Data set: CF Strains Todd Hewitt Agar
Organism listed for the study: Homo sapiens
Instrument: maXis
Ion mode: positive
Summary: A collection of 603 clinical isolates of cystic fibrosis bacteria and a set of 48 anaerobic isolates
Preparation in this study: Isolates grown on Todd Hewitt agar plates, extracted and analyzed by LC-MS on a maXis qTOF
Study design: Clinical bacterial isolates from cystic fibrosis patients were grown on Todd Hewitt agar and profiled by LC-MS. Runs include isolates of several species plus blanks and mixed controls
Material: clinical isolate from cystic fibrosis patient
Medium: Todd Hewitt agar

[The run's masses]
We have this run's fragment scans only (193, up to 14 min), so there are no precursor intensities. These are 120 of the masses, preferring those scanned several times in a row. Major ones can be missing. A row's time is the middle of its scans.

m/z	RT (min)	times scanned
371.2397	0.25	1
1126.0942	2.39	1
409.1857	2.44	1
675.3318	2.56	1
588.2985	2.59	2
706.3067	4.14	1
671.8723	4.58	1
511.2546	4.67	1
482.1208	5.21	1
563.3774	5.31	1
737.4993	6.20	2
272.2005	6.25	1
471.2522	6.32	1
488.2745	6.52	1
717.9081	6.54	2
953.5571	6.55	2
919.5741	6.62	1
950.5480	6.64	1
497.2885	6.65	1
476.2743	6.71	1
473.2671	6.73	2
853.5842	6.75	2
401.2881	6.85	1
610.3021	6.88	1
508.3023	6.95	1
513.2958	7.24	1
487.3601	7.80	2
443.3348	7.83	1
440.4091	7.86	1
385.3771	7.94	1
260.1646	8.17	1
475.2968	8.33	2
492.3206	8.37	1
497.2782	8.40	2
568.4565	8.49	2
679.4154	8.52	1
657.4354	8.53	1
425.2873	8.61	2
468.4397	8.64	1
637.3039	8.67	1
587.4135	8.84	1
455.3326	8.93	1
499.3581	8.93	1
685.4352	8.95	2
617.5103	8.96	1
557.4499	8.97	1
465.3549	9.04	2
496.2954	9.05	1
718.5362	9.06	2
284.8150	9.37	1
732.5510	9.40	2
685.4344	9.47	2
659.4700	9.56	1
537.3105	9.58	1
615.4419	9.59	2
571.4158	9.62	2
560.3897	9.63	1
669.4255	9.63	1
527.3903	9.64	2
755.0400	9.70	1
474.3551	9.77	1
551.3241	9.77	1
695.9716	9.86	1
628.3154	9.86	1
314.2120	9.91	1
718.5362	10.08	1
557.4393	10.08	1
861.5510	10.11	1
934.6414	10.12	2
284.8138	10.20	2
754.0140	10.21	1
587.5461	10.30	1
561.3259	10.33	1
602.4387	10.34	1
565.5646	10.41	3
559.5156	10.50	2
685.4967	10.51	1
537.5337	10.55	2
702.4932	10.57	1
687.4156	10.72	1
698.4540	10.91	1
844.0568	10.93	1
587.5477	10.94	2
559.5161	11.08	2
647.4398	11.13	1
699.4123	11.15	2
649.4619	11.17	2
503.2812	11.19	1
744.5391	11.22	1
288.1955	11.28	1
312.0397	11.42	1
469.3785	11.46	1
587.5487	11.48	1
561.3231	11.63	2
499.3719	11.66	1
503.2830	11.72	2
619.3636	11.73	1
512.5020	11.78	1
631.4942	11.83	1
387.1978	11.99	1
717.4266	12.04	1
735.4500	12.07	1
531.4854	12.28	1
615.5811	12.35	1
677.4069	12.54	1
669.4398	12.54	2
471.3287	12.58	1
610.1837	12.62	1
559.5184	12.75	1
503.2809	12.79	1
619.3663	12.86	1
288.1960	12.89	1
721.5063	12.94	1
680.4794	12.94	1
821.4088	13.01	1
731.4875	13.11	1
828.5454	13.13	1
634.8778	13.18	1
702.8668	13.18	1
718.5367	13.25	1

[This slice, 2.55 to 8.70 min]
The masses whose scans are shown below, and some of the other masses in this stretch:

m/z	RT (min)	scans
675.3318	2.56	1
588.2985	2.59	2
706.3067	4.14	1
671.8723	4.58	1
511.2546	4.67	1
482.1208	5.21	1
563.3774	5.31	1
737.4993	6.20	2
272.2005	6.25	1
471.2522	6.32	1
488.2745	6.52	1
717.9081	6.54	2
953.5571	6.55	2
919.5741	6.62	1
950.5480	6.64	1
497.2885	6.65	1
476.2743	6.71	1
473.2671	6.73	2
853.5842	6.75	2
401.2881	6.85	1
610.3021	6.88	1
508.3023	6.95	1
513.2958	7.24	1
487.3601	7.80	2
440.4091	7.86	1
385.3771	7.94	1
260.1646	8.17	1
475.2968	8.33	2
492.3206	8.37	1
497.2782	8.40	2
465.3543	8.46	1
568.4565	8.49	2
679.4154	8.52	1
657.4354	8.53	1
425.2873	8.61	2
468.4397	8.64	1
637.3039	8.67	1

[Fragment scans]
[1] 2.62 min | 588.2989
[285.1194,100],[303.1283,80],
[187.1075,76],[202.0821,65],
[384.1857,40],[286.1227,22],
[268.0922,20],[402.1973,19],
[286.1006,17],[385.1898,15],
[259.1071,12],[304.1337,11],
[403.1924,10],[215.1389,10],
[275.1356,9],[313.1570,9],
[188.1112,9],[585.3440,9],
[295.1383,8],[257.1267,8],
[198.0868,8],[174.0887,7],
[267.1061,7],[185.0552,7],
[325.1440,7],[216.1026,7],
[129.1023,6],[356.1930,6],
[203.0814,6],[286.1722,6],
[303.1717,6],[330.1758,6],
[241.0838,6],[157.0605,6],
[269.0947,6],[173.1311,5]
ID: Ion C24H42N7O10+, likely [M+H]+ of C24H41N7O10; structure open. Likely class: Carboxylic acids and derivatives.
Peak formulas, by exact mass: 129.1023: C6H13N2O+ | 157.0605: C6H9N2O3+ | 173.1311: C13H17+ | 187.1075: C8H15N2O3+ | 198.0868: C8H12N3O3+ | 203.0814: C11H11N2O2+ | 215.1389: C10H19N2O3+ | 257.1267: C15H17N2O2+ | 259.1071: C14H15N2O3+ | 286.1722: C8H24N5O6+ | 325.1440: C9H21N6O7+ | 402.1973: C16H28N5O7+

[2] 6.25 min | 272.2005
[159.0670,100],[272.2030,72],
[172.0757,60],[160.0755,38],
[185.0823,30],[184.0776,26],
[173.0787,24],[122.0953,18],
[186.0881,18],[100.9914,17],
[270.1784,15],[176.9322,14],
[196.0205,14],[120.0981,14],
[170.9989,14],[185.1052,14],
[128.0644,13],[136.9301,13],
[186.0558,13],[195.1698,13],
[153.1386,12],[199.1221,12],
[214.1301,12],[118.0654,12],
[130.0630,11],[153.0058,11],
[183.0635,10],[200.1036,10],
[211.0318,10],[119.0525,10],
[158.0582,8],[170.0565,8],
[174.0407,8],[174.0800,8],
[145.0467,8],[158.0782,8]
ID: Candidate ion formulas, none certain: C18H26NO+ 0.52. The first would be C18H25NO as [M+H]+. Under C18H26NO+: assigned product ions: 172.0757 C11H10NO+, 160.0755 C10H10NO+, 158.0582 C10H8NO+, 122.0953 C8H12N+, 118.0654 C8H8N+.

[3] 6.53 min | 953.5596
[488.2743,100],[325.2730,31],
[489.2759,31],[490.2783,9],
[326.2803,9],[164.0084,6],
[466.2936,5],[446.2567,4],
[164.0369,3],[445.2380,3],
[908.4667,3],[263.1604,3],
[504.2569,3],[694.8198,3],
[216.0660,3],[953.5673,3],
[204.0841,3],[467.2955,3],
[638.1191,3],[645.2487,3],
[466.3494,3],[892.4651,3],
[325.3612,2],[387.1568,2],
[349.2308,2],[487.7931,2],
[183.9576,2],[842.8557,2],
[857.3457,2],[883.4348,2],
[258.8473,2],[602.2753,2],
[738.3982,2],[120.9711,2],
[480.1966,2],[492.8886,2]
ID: [2M+Na]+ of LPE 17:1, C22H44NO7P. Another ion of the same compound would help confirm this.
Peak formulas, by exact mass: 164.0084: C2H8NNaO4P+ | 326.2803: C21H37NNa+ | 953.5673: C44H88N2NaO14P2+ (precursor)

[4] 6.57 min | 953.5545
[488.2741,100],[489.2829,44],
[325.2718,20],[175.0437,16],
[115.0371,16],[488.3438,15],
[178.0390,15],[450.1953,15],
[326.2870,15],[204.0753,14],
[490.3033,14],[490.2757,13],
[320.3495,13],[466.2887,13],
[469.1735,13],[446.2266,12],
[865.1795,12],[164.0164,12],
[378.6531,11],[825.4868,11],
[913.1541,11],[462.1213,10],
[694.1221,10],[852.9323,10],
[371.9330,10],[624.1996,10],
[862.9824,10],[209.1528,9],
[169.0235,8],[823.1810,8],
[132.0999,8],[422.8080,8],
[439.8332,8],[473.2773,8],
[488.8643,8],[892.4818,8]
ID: Likely the lipid LPE 17:1 (C22H44NO7P, [2M+Na]+). Another ion of the same compound would help confirm this.
Peak formulas, by exact mass: 115.0371: C3H8NaO3+ | 164.0164: C2H7NNaO6+ | 169.0235: C6H5N2O4+ | 204.0753: C6H16NNaO3P+ | 209.1528: C13H21O2+

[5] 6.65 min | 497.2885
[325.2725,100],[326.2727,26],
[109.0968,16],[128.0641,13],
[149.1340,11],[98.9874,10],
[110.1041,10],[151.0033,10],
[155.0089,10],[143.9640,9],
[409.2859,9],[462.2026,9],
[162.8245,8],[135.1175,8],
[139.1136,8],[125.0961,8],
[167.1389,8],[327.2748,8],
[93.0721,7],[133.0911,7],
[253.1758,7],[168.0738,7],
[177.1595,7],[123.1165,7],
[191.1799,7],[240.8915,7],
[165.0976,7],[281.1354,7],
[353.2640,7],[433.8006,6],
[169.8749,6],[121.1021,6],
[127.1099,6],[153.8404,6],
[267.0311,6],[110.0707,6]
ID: Likely the lipid LPG 17:1 (C23H45O9P, [M+H]+).
Peak formulas, by exact mass: 121.1021: C9H13+ | 123.1165: C9H15+ | 125.0961: C8H13O+ | 135.1175: C10H15+ | 155.0089: C3H8O5P+ | 191.1799: C14H23+ | 325.2725: C20H37O3+

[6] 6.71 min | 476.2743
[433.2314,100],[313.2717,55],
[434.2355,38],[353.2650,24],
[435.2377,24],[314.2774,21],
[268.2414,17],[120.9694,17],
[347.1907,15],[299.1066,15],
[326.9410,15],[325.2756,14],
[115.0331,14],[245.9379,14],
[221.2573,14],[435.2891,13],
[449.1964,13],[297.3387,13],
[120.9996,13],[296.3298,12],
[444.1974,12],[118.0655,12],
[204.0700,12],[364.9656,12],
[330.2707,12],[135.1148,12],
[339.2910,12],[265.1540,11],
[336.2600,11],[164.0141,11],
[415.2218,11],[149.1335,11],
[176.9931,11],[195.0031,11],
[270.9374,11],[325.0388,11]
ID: Likely the lipid LPE 16:0 (C21H44NO7P, [M+Na]+).
Peak formulas, by exact mass: 118.0655: C8H8N+ | 120.9694: C2H2O4P+ | 265.1540: C12H26O4P+ | 296.3298: C20H42N+ | 313.2717: C19H37O3+ | 353.2650: C19H38NaO4+ | 415.2218: C19H37NaO6P+ loss of C2H7NO | 433.2314: C19H39NaO7P+ loss of C2H5N

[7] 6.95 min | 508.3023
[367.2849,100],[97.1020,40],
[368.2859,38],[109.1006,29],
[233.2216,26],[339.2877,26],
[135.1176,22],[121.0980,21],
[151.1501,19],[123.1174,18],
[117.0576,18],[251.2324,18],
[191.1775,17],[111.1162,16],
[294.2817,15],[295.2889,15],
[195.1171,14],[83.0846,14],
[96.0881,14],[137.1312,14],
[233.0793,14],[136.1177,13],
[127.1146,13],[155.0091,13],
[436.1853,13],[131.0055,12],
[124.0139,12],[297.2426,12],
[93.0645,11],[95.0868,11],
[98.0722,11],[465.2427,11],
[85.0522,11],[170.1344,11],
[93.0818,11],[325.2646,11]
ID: Ion formula probably C24H47NO8P+. Likely class: Glycerophospholipids.
Peak formulas, by exact mass: 83.0846: C6H11+ | 97.1020: C7H13+ | 109.1006: C8H13+ | 111.1162: C8H15+ | 123.1174: C9H15+ | 135.1176: C10H15+ | 137.1312: C10H17+ | 155.0091: C3H8O5P+ | 191.1775: C14H23+ | 195.1171: C15H15+ | 297.2426: C18H33O3+ | 339.2877: C21H39O3+ | 367.2849: C22H39O4+

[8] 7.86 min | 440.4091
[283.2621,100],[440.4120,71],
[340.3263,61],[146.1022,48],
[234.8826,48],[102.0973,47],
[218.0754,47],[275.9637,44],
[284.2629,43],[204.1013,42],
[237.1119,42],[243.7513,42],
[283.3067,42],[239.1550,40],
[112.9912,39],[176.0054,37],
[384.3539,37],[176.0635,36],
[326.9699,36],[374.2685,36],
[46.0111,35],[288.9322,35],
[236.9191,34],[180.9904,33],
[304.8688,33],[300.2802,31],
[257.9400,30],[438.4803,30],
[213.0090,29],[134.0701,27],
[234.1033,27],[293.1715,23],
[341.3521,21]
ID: Ion formula probably C27H54NO3+. A better scan would help confirm this. Some main peaks are unassigned, so the spectrum may be mixed.

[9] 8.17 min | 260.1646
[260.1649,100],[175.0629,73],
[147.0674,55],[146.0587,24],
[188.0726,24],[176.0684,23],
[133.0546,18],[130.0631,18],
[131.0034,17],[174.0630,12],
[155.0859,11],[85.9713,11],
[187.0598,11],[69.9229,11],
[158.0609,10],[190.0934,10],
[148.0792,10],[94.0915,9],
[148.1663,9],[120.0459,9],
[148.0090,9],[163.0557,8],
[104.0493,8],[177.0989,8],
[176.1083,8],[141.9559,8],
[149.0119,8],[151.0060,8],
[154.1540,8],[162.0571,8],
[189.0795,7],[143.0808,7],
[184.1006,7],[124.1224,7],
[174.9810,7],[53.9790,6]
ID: [M+H]+ of C16H21NO2; probably 2-heptyl-3-hydroxy-4(1H)-Quinolone, CCCCCCCc1nc2ccccc2c(O)c1O or a near isomer.

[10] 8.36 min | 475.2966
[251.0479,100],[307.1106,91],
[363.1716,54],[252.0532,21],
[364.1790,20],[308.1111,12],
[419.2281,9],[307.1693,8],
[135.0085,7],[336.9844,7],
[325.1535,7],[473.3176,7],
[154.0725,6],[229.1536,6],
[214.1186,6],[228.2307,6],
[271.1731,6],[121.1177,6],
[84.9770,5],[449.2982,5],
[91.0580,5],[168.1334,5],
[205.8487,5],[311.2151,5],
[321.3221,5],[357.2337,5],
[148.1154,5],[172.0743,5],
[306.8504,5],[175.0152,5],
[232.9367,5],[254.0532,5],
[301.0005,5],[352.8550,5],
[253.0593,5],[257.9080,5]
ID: The ion is C28H44O4P+. Likely class: Organic phosphoric acids and derivatives.
Peak formulas, by exact mass: 175.0152: C6H8O4P+ | 307.1106: C16H20O4P+ | 325.1535: C17H26O4P+ | 363.1716: C20H28O4P+

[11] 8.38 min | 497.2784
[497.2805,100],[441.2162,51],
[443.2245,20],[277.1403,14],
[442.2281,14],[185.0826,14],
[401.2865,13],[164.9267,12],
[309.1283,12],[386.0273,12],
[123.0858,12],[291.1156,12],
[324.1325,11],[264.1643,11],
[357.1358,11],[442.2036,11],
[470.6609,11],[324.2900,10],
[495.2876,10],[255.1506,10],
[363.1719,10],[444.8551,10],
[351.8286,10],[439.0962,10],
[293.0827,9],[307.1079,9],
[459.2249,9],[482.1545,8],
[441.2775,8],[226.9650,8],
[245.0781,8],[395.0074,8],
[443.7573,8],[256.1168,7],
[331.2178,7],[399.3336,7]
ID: The ion is C28H43NaO4P+. Another ion of the same compound would help confirm this.

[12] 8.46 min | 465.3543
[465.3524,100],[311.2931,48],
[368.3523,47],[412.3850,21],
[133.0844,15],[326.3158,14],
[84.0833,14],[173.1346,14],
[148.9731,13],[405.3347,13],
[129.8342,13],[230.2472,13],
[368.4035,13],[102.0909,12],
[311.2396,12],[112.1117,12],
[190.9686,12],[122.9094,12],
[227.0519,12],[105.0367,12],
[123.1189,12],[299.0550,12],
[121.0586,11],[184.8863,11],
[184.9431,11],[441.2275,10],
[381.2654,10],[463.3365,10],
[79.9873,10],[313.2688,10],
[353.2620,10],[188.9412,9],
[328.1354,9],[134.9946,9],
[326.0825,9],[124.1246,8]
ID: Precursor loses C2H4O2 to 405.3347. Small ions: 112.1117 C7H14N+.

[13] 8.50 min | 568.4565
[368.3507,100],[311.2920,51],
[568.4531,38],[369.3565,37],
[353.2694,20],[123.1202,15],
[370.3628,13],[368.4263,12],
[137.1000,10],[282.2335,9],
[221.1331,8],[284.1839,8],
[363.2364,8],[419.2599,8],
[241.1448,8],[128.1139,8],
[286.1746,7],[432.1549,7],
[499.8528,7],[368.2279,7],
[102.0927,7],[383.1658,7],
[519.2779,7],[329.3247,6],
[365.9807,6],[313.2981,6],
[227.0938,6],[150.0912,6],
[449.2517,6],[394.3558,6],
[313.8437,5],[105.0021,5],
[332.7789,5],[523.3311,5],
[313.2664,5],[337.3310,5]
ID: Ion C33H62NO6+, likely [M+H]+ of C33H61NO6; structure open. A better scan would help confirm this.
Chance of each structure for C33H61NO6 [M+H]+: CCCCCCCCCCCCCCCCCC(=O)OCCN1C(C)(C)CC(OC(=O)CCC(=O)O)CC1(C)C (in silico), p=18% | not listed, p=82%
Peak formulas, by exact mass: 150.0912: C9H12NO+ | 221.1331: C17H17+ | 284.1839: C15H26NO4+ | 311.2920: C20H39O2+ | 353.2694: C21H37O4+ | 368.3507: C23H46NO2+ | 368.4263: C25H54N+ | 568.4531: C33H62NO6+ (precursor)

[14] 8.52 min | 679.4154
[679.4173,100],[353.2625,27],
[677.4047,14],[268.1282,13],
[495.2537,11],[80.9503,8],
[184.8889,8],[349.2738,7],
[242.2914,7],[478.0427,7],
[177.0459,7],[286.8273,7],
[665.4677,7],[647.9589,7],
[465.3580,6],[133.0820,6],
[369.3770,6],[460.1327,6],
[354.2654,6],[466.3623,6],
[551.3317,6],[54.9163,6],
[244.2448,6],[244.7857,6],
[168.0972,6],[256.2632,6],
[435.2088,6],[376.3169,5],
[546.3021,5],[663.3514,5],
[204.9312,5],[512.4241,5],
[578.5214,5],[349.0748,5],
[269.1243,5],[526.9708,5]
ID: Ion formula probably C39H60NaO8+. Another ion of the same compound would help confirm this.

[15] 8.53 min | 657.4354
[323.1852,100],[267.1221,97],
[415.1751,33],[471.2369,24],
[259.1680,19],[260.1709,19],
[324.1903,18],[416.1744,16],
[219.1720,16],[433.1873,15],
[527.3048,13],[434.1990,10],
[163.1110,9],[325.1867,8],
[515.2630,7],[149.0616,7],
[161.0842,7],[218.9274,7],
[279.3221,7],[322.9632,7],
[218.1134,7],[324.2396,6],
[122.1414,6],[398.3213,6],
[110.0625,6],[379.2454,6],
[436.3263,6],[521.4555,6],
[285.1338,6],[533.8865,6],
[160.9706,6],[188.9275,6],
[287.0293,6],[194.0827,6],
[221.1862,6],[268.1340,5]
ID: Ion C39H61O8+, likely [M+H]+ of C39H60O8; structure open.
Chance of each structure for C39H60O8 [M+H]+: CC(C)(C)c1cc(CCC(=O)OCC(CO)(CO)COC(=O)CCc2cc(C(C)(C)C)c(O)c(C(C)(C)C)c2)cc(C(C)(C)C)c1O, p=38% | CC(C)(C)c1cc(CCC(=O)OCC(C)(COC(=O)CCc2cc(C(C)(C)C)c(O)c(C(C)(C)C)c2)C(O)O)cc(C(C)(C)C)c1O, p=20% | CC(C)(C)c1cc(CCC(=O)OCOCCCOCOC(=O)CCc2cc(C(C)(C)C)c(O)c(C(C)(C)C)c2)cc(C(C)(C)C)c1O, p=5% | CC(COCOC(=O)CCc1cc(C(C)(C)C)c(O)c(C(C)(C)C)c1)OCOC(=O)CCc1cc(C(C)(C)C)c(O)c(C(C)(C)C)c1, p=3% | not listed, p=34%
Peak formulas, by exact mass: 160.9706: C4HO7+ | 163.1110: C11H15O+ | 219.1720: C15H23O+ | 259.1680: C17H23O2+ | 267.1221: C14H19O5+ | 285.1338: C14H21O6+ | 323.1852: C18H27O5+ | 325.1867: C14H29O8+ | 379.2454: C22H35O5+ | 415.1751: C23H27O7+ | 433.1873: C23H29O8+ | 471.2369: C27H35O7+ | 515.2630: C29H39O8+

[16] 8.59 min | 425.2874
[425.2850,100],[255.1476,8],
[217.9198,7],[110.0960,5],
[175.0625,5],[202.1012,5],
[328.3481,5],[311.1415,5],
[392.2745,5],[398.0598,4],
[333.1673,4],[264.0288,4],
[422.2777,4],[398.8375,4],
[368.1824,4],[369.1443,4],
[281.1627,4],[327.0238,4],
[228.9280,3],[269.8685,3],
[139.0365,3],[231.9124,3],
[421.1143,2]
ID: Ion formula probably C22H42NaO6+. A better scan would help confirm this.

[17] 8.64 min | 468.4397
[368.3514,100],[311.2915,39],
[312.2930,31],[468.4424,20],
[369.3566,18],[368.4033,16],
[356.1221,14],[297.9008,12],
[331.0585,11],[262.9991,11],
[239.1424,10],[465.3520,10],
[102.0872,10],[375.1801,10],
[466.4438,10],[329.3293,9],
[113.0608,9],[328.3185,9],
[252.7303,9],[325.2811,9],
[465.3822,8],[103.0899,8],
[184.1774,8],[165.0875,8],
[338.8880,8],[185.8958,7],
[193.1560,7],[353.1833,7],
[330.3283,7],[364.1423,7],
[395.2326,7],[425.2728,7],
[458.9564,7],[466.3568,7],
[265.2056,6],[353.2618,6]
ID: Ion formula probably C29H58NO3+.
Peak formulas, by exact mass: 311.2915: C20H39O2+ | 328.3185: C20H42NO2+ | 368.3514: C23H46NO2+ | 468.4424: C29H58NO3+ (precursor)

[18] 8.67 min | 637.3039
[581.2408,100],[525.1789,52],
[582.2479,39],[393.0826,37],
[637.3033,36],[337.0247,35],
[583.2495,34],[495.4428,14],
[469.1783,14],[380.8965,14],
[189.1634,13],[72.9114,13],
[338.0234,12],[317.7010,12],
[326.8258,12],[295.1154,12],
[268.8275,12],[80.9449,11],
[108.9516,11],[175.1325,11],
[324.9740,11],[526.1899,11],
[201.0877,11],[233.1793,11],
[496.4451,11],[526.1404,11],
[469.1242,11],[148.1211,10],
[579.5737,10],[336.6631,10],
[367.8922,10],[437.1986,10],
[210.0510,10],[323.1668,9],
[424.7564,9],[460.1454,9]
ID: Ion formula probably C23H46N6NaO13+. A better scan would help confirm this.
Peak formulas, by exact mass: 175.1325: C9H19O3+ | 189.1634: C14H21+ | 460.1454: C11H27N5NaO13+ | 525.1789: C15H30N6NaO13+ | 581.2408: C19H38N6NaO13+ loss of C4H8 | 583.2495: C19H40N6NaO13+ loss of C4H6 | 637.3033: C23H46N6NaO13+ (precursor)

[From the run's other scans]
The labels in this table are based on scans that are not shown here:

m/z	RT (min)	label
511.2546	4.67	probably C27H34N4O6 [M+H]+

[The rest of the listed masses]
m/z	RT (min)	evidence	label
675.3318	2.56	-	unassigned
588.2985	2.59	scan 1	probably C24H41N7O10 [M+H]+
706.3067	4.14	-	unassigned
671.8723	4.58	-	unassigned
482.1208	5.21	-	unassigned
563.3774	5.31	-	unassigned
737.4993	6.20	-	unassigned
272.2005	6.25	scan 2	unassigned
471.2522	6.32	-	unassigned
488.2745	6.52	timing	probably [M+Na]+ of the molecule that gives 953.5571 (likely LPE 17:1)
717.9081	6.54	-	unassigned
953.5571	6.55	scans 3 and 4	likely LPE 17:1, C22H44NO7P [2M+Na]+
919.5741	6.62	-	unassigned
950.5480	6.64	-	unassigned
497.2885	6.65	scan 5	likely LPG 17:1, C23H45O9P [M+H]+
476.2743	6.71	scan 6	likely LPE 16:0, C21H44NO7P [M+Na]+
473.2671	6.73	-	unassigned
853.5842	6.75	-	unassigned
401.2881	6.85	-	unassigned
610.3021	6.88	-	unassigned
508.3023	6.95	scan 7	tentatively C24H47NO8P+
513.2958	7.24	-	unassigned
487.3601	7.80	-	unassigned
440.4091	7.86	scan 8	tentatively C27H54NO3+ (the spectrum may be mixed)
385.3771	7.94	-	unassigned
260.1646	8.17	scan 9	likely 2-heptyl-3-hydroxy-4(1H)-Quinolone or an isomer, C16H21NO2 [M+H]+
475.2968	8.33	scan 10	C28H44O4P+
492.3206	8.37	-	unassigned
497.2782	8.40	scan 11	probably C28H43NaO4P+
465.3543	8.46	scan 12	unassigned
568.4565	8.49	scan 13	probably C33H61NO6 [M+H]+
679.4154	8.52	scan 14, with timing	probably [M+Na]+ of the molecule that gives 657.4354 (C39H60O8)
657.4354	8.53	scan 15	probably C39H60O8 [M+H]+
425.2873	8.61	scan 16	tentatively C22H42NaO6+
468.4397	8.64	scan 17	tentatively C29H58NO3+
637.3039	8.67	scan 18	tentatively C23H46N6NaO13+

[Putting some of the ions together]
- At 6.55 min, 2 masses probably come from one molecule, likely LPE 17:1 (C22H44NO7P): 953.5571 [2M+Na]+ and 488.2745 [M+Na]+.
- At 8.53 min, 2 masses probably come from one molecule, C39H60O8: 657.4354 [M+H]+ and 679.4154 [M+Na]+.